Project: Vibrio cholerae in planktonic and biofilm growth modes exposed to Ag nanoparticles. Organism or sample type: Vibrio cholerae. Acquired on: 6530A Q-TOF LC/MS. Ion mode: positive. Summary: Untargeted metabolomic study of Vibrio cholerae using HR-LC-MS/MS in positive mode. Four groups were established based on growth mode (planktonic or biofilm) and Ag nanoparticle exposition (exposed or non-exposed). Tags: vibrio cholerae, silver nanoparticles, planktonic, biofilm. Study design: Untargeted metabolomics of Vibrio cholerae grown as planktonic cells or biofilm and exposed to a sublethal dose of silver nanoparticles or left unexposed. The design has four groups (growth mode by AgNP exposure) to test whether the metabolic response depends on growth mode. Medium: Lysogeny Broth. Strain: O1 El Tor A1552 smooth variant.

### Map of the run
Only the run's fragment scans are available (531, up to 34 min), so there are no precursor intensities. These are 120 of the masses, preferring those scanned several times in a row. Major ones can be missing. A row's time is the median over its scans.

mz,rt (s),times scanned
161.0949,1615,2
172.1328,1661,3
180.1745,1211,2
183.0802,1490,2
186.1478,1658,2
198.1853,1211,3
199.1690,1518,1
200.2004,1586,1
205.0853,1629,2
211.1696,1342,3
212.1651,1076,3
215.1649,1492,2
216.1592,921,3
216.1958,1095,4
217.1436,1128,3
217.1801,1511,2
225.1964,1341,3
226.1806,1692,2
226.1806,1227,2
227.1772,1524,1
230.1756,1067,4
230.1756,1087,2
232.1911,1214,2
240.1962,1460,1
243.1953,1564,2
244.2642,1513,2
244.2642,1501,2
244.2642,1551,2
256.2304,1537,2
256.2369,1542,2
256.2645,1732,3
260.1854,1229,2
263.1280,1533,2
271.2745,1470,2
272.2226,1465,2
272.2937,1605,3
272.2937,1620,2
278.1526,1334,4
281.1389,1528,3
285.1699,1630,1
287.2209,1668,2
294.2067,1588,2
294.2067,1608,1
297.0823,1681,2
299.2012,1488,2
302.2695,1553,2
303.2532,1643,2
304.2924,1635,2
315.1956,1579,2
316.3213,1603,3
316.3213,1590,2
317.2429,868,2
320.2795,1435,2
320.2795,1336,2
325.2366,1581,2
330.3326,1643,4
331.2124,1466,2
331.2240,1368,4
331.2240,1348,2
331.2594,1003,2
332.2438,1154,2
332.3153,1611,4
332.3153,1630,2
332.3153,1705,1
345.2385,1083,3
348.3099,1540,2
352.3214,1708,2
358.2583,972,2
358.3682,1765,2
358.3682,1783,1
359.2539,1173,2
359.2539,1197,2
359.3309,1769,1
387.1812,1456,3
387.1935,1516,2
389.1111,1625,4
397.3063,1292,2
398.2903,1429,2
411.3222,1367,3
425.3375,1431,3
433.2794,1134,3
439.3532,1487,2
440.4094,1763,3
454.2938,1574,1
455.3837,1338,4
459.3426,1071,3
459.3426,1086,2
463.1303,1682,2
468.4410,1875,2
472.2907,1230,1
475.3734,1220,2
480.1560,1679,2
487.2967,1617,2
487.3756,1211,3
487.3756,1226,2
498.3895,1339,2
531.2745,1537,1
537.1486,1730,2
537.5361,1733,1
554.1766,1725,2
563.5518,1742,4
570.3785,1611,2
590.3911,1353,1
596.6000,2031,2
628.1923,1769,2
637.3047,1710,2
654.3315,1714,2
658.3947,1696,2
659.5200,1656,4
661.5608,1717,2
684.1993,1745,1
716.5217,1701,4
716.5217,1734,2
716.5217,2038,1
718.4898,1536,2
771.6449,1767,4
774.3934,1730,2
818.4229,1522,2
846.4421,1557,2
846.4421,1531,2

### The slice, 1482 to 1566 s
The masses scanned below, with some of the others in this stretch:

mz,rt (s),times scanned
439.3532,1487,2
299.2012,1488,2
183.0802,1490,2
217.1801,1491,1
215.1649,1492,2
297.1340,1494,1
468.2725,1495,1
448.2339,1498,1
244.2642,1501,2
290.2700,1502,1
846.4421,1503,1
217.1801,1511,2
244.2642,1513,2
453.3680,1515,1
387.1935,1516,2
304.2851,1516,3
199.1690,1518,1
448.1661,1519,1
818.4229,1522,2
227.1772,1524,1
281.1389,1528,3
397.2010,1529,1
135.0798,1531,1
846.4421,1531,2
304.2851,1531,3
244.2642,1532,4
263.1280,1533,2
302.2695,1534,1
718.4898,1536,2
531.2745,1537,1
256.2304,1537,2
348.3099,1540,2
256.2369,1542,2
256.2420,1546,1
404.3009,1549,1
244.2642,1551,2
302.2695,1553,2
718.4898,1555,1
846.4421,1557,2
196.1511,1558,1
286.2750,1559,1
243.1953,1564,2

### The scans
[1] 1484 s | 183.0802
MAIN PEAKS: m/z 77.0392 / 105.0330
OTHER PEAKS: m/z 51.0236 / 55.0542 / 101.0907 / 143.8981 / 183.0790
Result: [M+H]+ of C13H10O; best candidate, uncertain: Benzophenone, O=C(c1ccccc1)c1ccccc1. Likely class: Benzene and substituted derivatives.
Chance of each structure for C13H10O [M+H]+:
  Benzophenone, O=C(c1ccccc1)c1ccccc1, p=61%
  2-cyclopenta-2,4-dien-1-ylidene-1-phenylethanone, O=C(C=C1C=CC=C1)c1ccccc1, p=3%
  none of these, p=36%
Peak formulas, by exact mass:
  m/z 183.0790 C13H11O+ precursor
  m/z 105.0330 C7H5O+ (loss of C6H6)
  m/z 77.0392 C6H5+
  m/z 51.0236 C4H3+

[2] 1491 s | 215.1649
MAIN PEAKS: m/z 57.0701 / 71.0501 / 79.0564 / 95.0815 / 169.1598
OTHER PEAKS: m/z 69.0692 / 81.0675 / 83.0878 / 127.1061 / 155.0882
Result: Ion formula C12H23O3+; adduct and structure open.
Chance of each structure for C12H22O3 [M+H]+:
  2-oxododecanoic acid, CCCCCCCCCCC(=O)C(=O)O, p=19%
  3-methyl-3-octyloxirane-2-carboxylic acid, CCCCCCCCC1(C)OC1C(=O)O, p=8%
  none of these, p=73%
Peak formulas, by exact mass:
  m/z 169.1598 C11H21O+ (loss of CH2O2)
  m/z 71.0501 C4H7O+
  m/z 69.0692 C5H9+
  m/z 57.0701 C4H9+

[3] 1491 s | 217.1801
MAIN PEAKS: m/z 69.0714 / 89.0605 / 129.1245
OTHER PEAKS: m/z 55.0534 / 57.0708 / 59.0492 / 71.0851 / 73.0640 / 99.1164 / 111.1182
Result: Ion C12H25O3+, likely [M+H]+ of C12H24O3; structure open. Much of the strong signal is not assigned to this ion.

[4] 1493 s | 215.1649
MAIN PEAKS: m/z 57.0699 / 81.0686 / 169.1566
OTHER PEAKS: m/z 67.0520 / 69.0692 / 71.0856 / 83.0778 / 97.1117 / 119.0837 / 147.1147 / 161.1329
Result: Ion C12H23O3+, likely [M+H]+ of C12H22O3; structure open.

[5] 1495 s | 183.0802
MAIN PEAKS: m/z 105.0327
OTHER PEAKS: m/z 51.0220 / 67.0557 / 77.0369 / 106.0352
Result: Ion C13H11O+, likely [M+H]+ of C13H10O; structure open. Likely class: Benzene and substituted derivatives.
Chance of each structure for C13H10O [M+H]+:
  Benzophenone, O=C(c1ccccc1)c1ccccc1, p=48%
  none of these, p=52%
Peak formulas, by exact mass:
  m/z 105.0327 C7H5O+ (loss of C6H6)
  m/z 51.0220 C4H3+

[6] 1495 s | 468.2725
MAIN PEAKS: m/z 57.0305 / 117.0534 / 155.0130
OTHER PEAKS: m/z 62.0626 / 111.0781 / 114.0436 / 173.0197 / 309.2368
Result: Ion formula C21H43NO8P+; adduct and structure open. Likely class: Glycerophospholipids.
Peak formulas, by exact mass:
  m/z 173.0197 C3H10O6P+
  m/z 117.0534 C5H9O3+

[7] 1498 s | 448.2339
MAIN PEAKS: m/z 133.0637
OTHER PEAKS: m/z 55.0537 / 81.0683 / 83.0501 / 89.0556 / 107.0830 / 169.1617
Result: Ion C24H34NO7+, likely [M+NH4]+ of C24H30O7; structure open. A better scan would help confirm this.
Peak formulas, by exact mass:
  m/z 133.0637 C9H9O+
  m/z 83.0501 C5H7O+
  m/z 55.0537 C4H7+

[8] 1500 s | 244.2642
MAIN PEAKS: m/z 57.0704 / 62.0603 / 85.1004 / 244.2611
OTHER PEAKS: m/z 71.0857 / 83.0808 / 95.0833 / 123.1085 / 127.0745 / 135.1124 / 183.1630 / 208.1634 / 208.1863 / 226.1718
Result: Formula candidates: C15H34NO+ 0.75. If C15H34NO+: fragment formulas: 85.1004 C6H13+, 71.0857 C5H11+, 62.0603 C2H8NO+, 57.0704 C4H9+. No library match.

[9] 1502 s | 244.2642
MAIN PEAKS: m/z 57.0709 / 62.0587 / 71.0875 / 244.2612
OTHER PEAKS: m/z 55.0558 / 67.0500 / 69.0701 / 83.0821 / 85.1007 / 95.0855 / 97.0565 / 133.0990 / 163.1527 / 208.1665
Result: Ion formula probably C15H34NO+. A better scan would help confirm this.

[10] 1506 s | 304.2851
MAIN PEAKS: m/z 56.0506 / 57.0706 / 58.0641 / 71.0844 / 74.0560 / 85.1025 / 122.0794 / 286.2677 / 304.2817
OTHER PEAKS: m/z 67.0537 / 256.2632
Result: Small ions: 71.0844 C5H11+, 58.0641 C3H8N+, 57.0706 C4H9+, 56.0506 C3H6N+. Formula: undetermined. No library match.

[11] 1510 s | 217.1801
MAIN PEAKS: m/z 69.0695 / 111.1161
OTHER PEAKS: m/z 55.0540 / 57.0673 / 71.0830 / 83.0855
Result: Ion C12H25O3+, likely [M+H]+ of C12H24O3; structure open.
Chance of each structure for C12H24O3 [M+H]+:
  CC(C)C(=O)OCC(C)(C)C(O)C(C)C, p=28%
  (1-hydroxy-2,2,4-trimethylpentan-3-yl) 2-methylpropanoate, CC(C)C(=O)OC(C(C)C)C(C)(C)CO, p=7%
  3-hydroxy-2,4,4-trimethylpentyl 2-methylpropanoate, CC(C)C(=O)OCC(C)C(O)C(C)(C)C, p=3%
  CC(C)C(=O)OC(C(C)CO)C(C)(C)C, p=3%
  none of these, p=59%
Peak formulas, by exact mass:
  m/z 111.1161 C8H15+
  m/z 83.0855 C6H11+
  m/z 69.0695 C5H9+
  m/z 55.0540 C4H7+

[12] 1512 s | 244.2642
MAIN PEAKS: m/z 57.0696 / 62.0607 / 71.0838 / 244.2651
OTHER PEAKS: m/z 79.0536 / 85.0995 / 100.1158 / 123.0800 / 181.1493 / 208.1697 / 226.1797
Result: Ion formula C15H34NO+; adduct and structure open. May be an in-source fragment.
Peak formulas, by exact mass:
  m/z 244.2651 C15H34NO+ precursor
  m/z 62.0607 C2H8NO+
  m/z 57.0696 C4H9+

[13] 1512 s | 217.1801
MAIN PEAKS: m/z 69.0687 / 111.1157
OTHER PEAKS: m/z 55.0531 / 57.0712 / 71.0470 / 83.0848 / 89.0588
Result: Ion C12H25O3+, likely [M+H]+ of C12H24O3; structure open.
Chance of each structure for C12H24O3 [M+H]+:
  CC(C)C(=O)OCC(C)(C)C(O)C(C)C, p=28%
  (1-hydroxy-2,2,4-trimethylpentan-3-yl) 2-methylpropanoate, CC(C)C(=O)OC(C(C)C)C(C)(C)CO, p=7%
  3-hydroxy-2,4,4-trimethylpentyl 2-methylpropanoate, CC(C)C(=O)OCC(C)C(O)C(C)(C)C, p=3%
  CC(C)C(=O)OC(C(C)CO)C(C)(C)C, p=3%
  none of these, p=59%
Peak formulas, by exact mass:
  m/z 111.1157 C8H15+
  m/z 83.0848 C6H11+
  m/z 69.0687 C5H9+
  m/z 55.0531 C4H7+

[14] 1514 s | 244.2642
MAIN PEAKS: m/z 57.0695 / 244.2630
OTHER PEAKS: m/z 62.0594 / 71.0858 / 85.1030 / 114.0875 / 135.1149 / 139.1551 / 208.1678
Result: Ion C15H34NO+, likely [M+H]+ of C15H33NO; structure open.
Chance of each structure for C15H33NO [M+H]+:
  2-(tridecan-2-ylamino)ethanol, CCCCCCCCCCCC(C)NCCO, p=15%
  none of these, p=85%
Peak formulas, by exact mass:
  m/z 244.2630 C15H34NO+ precursor
  m/z 71.0858 C5H11+
  m/z 62.0594 C2H8NO+
  m/z 57.0695 C4H9+

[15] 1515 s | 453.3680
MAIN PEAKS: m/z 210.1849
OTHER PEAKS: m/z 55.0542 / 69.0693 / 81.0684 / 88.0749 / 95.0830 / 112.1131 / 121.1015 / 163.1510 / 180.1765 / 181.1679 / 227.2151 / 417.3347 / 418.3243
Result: Ion formula probably C26H49N2O4+.
Peak formulas, by exact mass:
  m/z 210.1849 C13H24NO+
  m/z 121.1015 C9H13+
  m/z 112.1131 C7H14N+
  m/z 88.0749 C4H10NO+
  m/z 69.0693 C5H9+
  m/z 55.0542 C4H7+

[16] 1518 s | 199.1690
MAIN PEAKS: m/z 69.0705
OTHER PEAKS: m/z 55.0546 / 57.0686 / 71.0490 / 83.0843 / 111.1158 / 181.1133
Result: Ion formula C12H23O2+; adduct and structure open.
Chance of each structure for C12H24O3 [M+H-H2O]+:
  CC(C)C(=O)OCC(C)(C)C(O)C(C)C, p=11%
  none of these, p=89%
Peak formulas, by exact mass:
  m/z 111.1158 C8H15+ (loss of C4H8O2)
  m/z 83.0843 C6H11+
  m/z 71.0490 C4H7O+
  m/z 69.0705 C5H9+
  m/z 57.0686 C4H9+
  m/z 55.0546 C4H7+

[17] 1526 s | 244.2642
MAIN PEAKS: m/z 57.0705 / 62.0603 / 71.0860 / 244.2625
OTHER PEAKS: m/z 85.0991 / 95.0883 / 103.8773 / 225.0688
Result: Ion C15H34NO+, likely [M+H]+ of C15H33NO; structure open.
Chance of each structure for C15H33NO [M+H]+:
  2-(tridecan-2-ylamino)ethanol, CCCCCCCCCCCC(C)NCCO, p=16%
  none of these, p=84%
Peak formulas, by exact mass:
  m/z 244.2625 C15H34NO+ precursor
  m/z 71.0860 C5H11+
  m/z 62.0603 C2H8NO+
  m/z 57.0705 C4H9+

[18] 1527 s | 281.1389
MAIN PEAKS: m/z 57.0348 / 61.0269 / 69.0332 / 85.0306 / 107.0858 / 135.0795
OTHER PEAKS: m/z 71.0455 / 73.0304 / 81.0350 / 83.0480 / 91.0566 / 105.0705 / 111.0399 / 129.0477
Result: Ion formula C15H21O5+; adduct and structure open.
Chance of each structure for C15H22O6 [M+H-H2O]+:
  Cc1ccc(C2OC(CO)C(O)C(C(O)CO)O2)cc1C, p=27%
  Cc1ccc(C2OCC(O)C(C(O)C(O)CO)O2)cc1C, p=9%
  Cc1ccc(C2OCC(O)C(C(O)C(O)CO)O2)c(C)c1, p=7%
  none of these, p=57%
Peak formulas, by exact mass:
  m/z 135.0795 C9H11O+
  m/z 107.0858 C8H11+
  m/z 105.0705 C8H9+
  m/z 83.0480 C5H7O+
  m/z 69.0332 C4H5O+
  m/z 57.0348 C3H5O+

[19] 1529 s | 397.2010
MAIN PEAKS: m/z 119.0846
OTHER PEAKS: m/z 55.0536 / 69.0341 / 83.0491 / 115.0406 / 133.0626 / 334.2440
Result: Ion formula C24H29O5+; adduct and structure open.
Chance of each structure for C24H30O6 [M+H-H2O]+:
  Dimethyldibenzylidene sorbitol, Cc1ccc(C2OC3COC(c4ccc(C)c(C)c4)OC3C(C(O)CO)O2)cc1C, p=21%
  Cc1ccc(C)c(C2OC3COC(c4cc(C)ccc4C)OC3C(C(O)CO)O2)c1, p=7%
  none of these, p=72%
Peak formulas, by exact mass:
  m/z 119.0846 C9H11+
  m/z 83.0491 C5H7O+
  m/z 69.0341 C4H5O+
  m/z 55.0536 C4H7+

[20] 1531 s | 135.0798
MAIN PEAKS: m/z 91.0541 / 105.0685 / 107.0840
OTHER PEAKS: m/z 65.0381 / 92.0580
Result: Ion C9H11O+, likely [M+H]+ of C9H10O; structure open. Likely class: Benzene and substituted derivatives.
Chance of each structure for C9H10O [M+H]+:
  3,4-Dimethylbenzaldehyde, Cc1ccc(C=O)cc1C, p=10%
  2,4-Dimethylbenzaldehyde, Cc1ccc(C=O)c(C)c1, p=10%
  none of these, p=80%
Peak formulas, by exact mass:
  m/z 91.0541 C7H7+ (loss of C2H4O)
  m/z 65.0381 C5H5+ (loss of C4H6O)

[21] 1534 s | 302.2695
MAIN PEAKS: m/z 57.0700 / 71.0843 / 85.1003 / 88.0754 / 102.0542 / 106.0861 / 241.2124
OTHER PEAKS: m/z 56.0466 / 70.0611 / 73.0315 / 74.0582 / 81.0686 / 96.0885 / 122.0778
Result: Ion C17H36NO3+, likely [M+H]+ of C17H35NO3; structure open.
Peak formulas, by exact mass:
  m/z 106.0861 C4H12NO2+
  m/z 102.0542 C4H8NO2+
  m/z 88.0754 C4H10NO+
  m/z 85.1003 C6H13+
  m/z 81.0686 C6H9+
  m/z 71.0843 C5H11+
  m/z 57.0700 C4H9+

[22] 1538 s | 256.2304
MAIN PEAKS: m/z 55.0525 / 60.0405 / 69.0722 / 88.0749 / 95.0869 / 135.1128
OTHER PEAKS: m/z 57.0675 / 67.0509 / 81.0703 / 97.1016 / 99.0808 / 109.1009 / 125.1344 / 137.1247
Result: Formula: undetermined. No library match.

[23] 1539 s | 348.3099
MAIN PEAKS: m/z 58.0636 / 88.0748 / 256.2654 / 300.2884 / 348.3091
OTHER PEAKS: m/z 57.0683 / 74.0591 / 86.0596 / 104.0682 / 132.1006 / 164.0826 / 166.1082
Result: Ion formula C19H42NO4+; adduct and structure open.
Peak formulas, by exact mass:
  m/z 348.3091 C19H42NO4+ precursor
  m/z 300.2884 C18H38NO2+ (loss of CH4O2)
  m/z 256.2654 C16H34NO+ (loss of C3H8O3)
  m/z 166.1082 C6H16NO4+
  m/z 132.1006 C6H14NO2+
  m/z 88.0748 C4H10NO+
  m/z 86.0596 C4H8NO+
  m/z 74.0591 C3H8NO+

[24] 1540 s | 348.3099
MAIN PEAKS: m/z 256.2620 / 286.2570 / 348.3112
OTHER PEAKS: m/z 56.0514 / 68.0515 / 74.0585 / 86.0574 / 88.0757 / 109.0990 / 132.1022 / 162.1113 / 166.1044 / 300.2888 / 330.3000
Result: Ion formula probably C19H42NO4+. A better scan would help confirm this.
Peak formulas, by exact mass:
  m/z 348.3112 C19H42NO4+ precursor
  m/z 330.3000 C19H40NO3+ (loss of H2O)
  m/z 300.2888 C18H38NO2+ (loss of CH4O2)
  m/z 256.2620 C16H34NO+ (loss of C3H8O3)
  m/z 162.1113 C7H16NO3+
  m/z 132.1022 C6H14NO2+
  m/z 88.0757 C4H10NO+

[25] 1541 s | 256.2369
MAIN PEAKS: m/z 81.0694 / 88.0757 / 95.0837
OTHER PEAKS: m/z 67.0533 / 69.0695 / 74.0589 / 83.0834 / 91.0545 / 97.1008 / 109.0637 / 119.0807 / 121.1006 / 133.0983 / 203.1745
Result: Small ions: 97.1008 C7H13+, 88.0757 C4H10NO+, 74.0589 C3H8NO+, 69.0695 C5H9+. Formula: undetermined. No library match.

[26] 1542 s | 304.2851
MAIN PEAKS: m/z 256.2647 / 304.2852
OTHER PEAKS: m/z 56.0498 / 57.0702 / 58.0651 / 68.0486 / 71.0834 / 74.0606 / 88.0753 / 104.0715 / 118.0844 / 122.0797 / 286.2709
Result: Ion formula C17H38NO3+; adduct and structure open.
Chance of each structure for C17H37NO3 [M+H]+:
  N,N-bis(2-hydroxyethyl)tridecan-1-amine oxide, CCCCCCCCCCCCC[N+]([O-])(CCO)CCO, p=52%
  none of these, p=48%
Peak formulas, by exact mass:
  m/z 304.2852 C17H38NO3+ precursor
  m/z 256.2647 C16H34NO+ (loss of CH4O2)
  m/z 88.0753 C4H10NO+
  m/z 74.0606 C3H8NO+
  m/z 58.0651 C3H8N+
  m/z 57.0702 C4H9+
  m/z 56.0498 C3H6N+

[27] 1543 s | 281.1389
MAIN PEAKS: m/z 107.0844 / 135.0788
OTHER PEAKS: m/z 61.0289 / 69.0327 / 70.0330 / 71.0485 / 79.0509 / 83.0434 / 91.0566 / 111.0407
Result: Ion formula probably C15H21O5+. A better scan would help confirm this.
Peak formulas, by exact mass:
  m/z 107.0844 C8H11+
  m/z 71.0485 C4H7O+
  m/z 69.0327 C4H5O+
  m/z 61.0289 C2H5O2+

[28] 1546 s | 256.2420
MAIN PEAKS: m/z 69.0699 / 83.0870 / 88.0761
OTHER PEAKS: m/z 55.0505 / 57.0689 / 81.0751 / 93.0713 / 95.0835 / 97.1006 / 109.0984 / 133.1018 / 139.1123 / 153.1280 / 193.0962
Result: Formula: undetermined. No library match.

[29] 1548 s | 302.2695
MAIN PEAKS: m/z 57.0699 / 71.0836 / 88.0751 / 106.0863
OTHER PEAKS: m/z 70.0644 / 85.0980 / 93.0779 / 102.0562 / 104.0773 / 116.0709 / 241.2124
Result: Ion C17H36NO3+, likely [M+H]+ of C17H35NO3; structure open. Likely class: Fatty Acyls.
Chance of each structure for C17H35NO3 [M+H]+:
  N,N-bis(2-hydroxyethyl)tridecanamide, CCCCCCCCCCCCC(=O)N(CCO)CCO, p=16%
  none of these, p=84%
Peak formulas, by exact mass:
  m/z 116.0709 C5H10NO2+
  m/z 106.0863 C4H12NO2+
  m/z 102.0562 C4H8NO2+
  m/z 88.0751 C4H10NO+
  m/z 70.0644 C4H8N+
  m/z 57.0699 C4H9+

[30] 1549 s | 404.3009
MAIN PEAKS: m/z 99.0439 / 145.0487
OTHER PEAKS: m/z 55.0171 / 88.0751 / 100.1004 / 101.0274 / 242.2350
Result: Ion formula probably C21H42NO6+.
Peak formulas, by exact mass:
  m/z 145.0487 C6H9O4+
  m/z 99.0439 C5H7O2+
  m/z 88.0751 C4H10NO+
  m/z 55.0171 C3H3O+

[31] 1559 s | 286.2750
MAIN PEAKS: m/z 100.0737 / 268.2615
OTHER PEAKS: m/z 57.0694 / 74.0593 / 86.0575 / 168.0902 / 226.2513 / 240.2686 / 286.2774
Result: Ion C17H36NO2+, likely [M+H]+ of C17H35NO2; structure open.
Peak formulas, by exact mass:
  m/z 268.2615 C17H34NO+ (loss of H2O)
  m/z 240.2686 C16H34N+ (loss of CH2O2)
  m/z 57.0694 C4H9+

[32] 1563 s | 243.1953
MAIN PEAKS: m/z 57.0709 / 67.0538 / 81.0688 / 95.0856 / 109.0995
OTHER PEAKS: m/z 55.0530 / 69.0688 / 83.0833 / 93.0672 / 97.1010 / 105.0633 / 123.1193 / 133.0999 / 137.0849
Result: Ion formula C14H27O3+; adduct and structure open.
Chance of each structure for C14H26O3 [M+H]+:
  [(Z)-12-hydroxydodec-9-enyl] acetate, CC(=O)OCCCCCCCCC=CCCO, p=15%
  none of these, p=85%
Peak formulas, by exact mass:
  m/z 133.0999 C10H13+
  m/z 97.1010 C7H13+
  m/z 95.0856 C7H11+
  m/z 81.0688 C6H9+
  m/z 69.0688 C5H9+
  m/z 67.0538 C5H7+
  m/z 57.0709 C4H9+
  m/z 55.0530 C4H7+

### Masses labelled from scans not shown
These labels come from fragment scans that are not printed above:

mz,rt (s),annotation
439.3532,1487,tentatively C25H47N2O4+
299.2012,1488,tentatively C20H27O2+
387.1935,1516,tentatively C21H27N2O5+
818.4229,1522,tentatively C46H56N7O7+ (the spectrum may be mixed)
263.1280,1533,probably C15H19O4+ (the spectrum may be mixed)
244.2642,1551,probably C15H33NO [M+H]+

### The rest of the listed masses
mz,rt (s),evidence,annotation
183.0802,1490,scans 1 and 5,"tentatively Benzophenone, C13H10O [M+H]+, usually a lab contaminant"
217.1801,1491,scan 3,probably C12H24O3 [M+H]+ (the spectrum may be mixed)
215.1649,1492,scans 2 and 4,probably C12H22O3 [M+H]+
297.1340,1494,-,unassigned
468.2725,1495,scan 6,C21H43NO8P+
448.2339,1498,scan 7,probably C24H30O7 [M+NH4]+
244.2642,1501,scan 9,tentatively C15H34NO+
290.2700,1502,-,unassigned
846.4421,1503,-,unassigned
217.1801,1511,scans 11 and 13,probably C12H24O3 [M+H]+
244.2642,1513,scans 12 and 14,probably C15H33NO [M+H]+
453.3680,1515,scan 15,tentatively C26H49N2O4+
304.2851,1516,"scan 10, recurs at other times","unassigned (perhaps background, or a peak's tail)"
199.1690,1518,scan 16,C12H23O2+
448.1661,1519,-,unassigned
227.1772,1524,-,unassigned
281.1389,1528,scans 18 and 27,C15H21O5+
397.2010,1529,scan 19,C24H29O5+
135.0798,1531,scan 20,probably C9H10O [M+H]+
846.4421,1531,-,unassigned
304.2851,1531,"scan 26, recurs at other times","C17H38NO3+ (perhaps background, or a peak's tail)"
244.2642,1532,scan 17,probably C15H33NO [M+H]+
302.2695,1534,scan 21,probably C17H35NO3 [M+H]+
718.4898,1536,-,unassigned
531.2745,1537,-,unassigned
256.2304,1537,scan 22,unassigned
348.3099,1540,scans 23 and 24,C19H42NO4+
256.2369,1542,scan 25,unassigned
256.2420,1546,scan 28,unassigned
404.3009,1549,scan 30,tentatively C21H42NO6+
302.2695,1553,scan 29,probably C17H35NO3 [M+H]+
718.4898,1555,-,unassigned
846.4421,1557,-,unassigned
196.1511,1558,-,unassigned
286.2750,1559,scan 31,probably C17H35NO2 [M+H]+
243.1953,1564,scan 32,C14H27O3+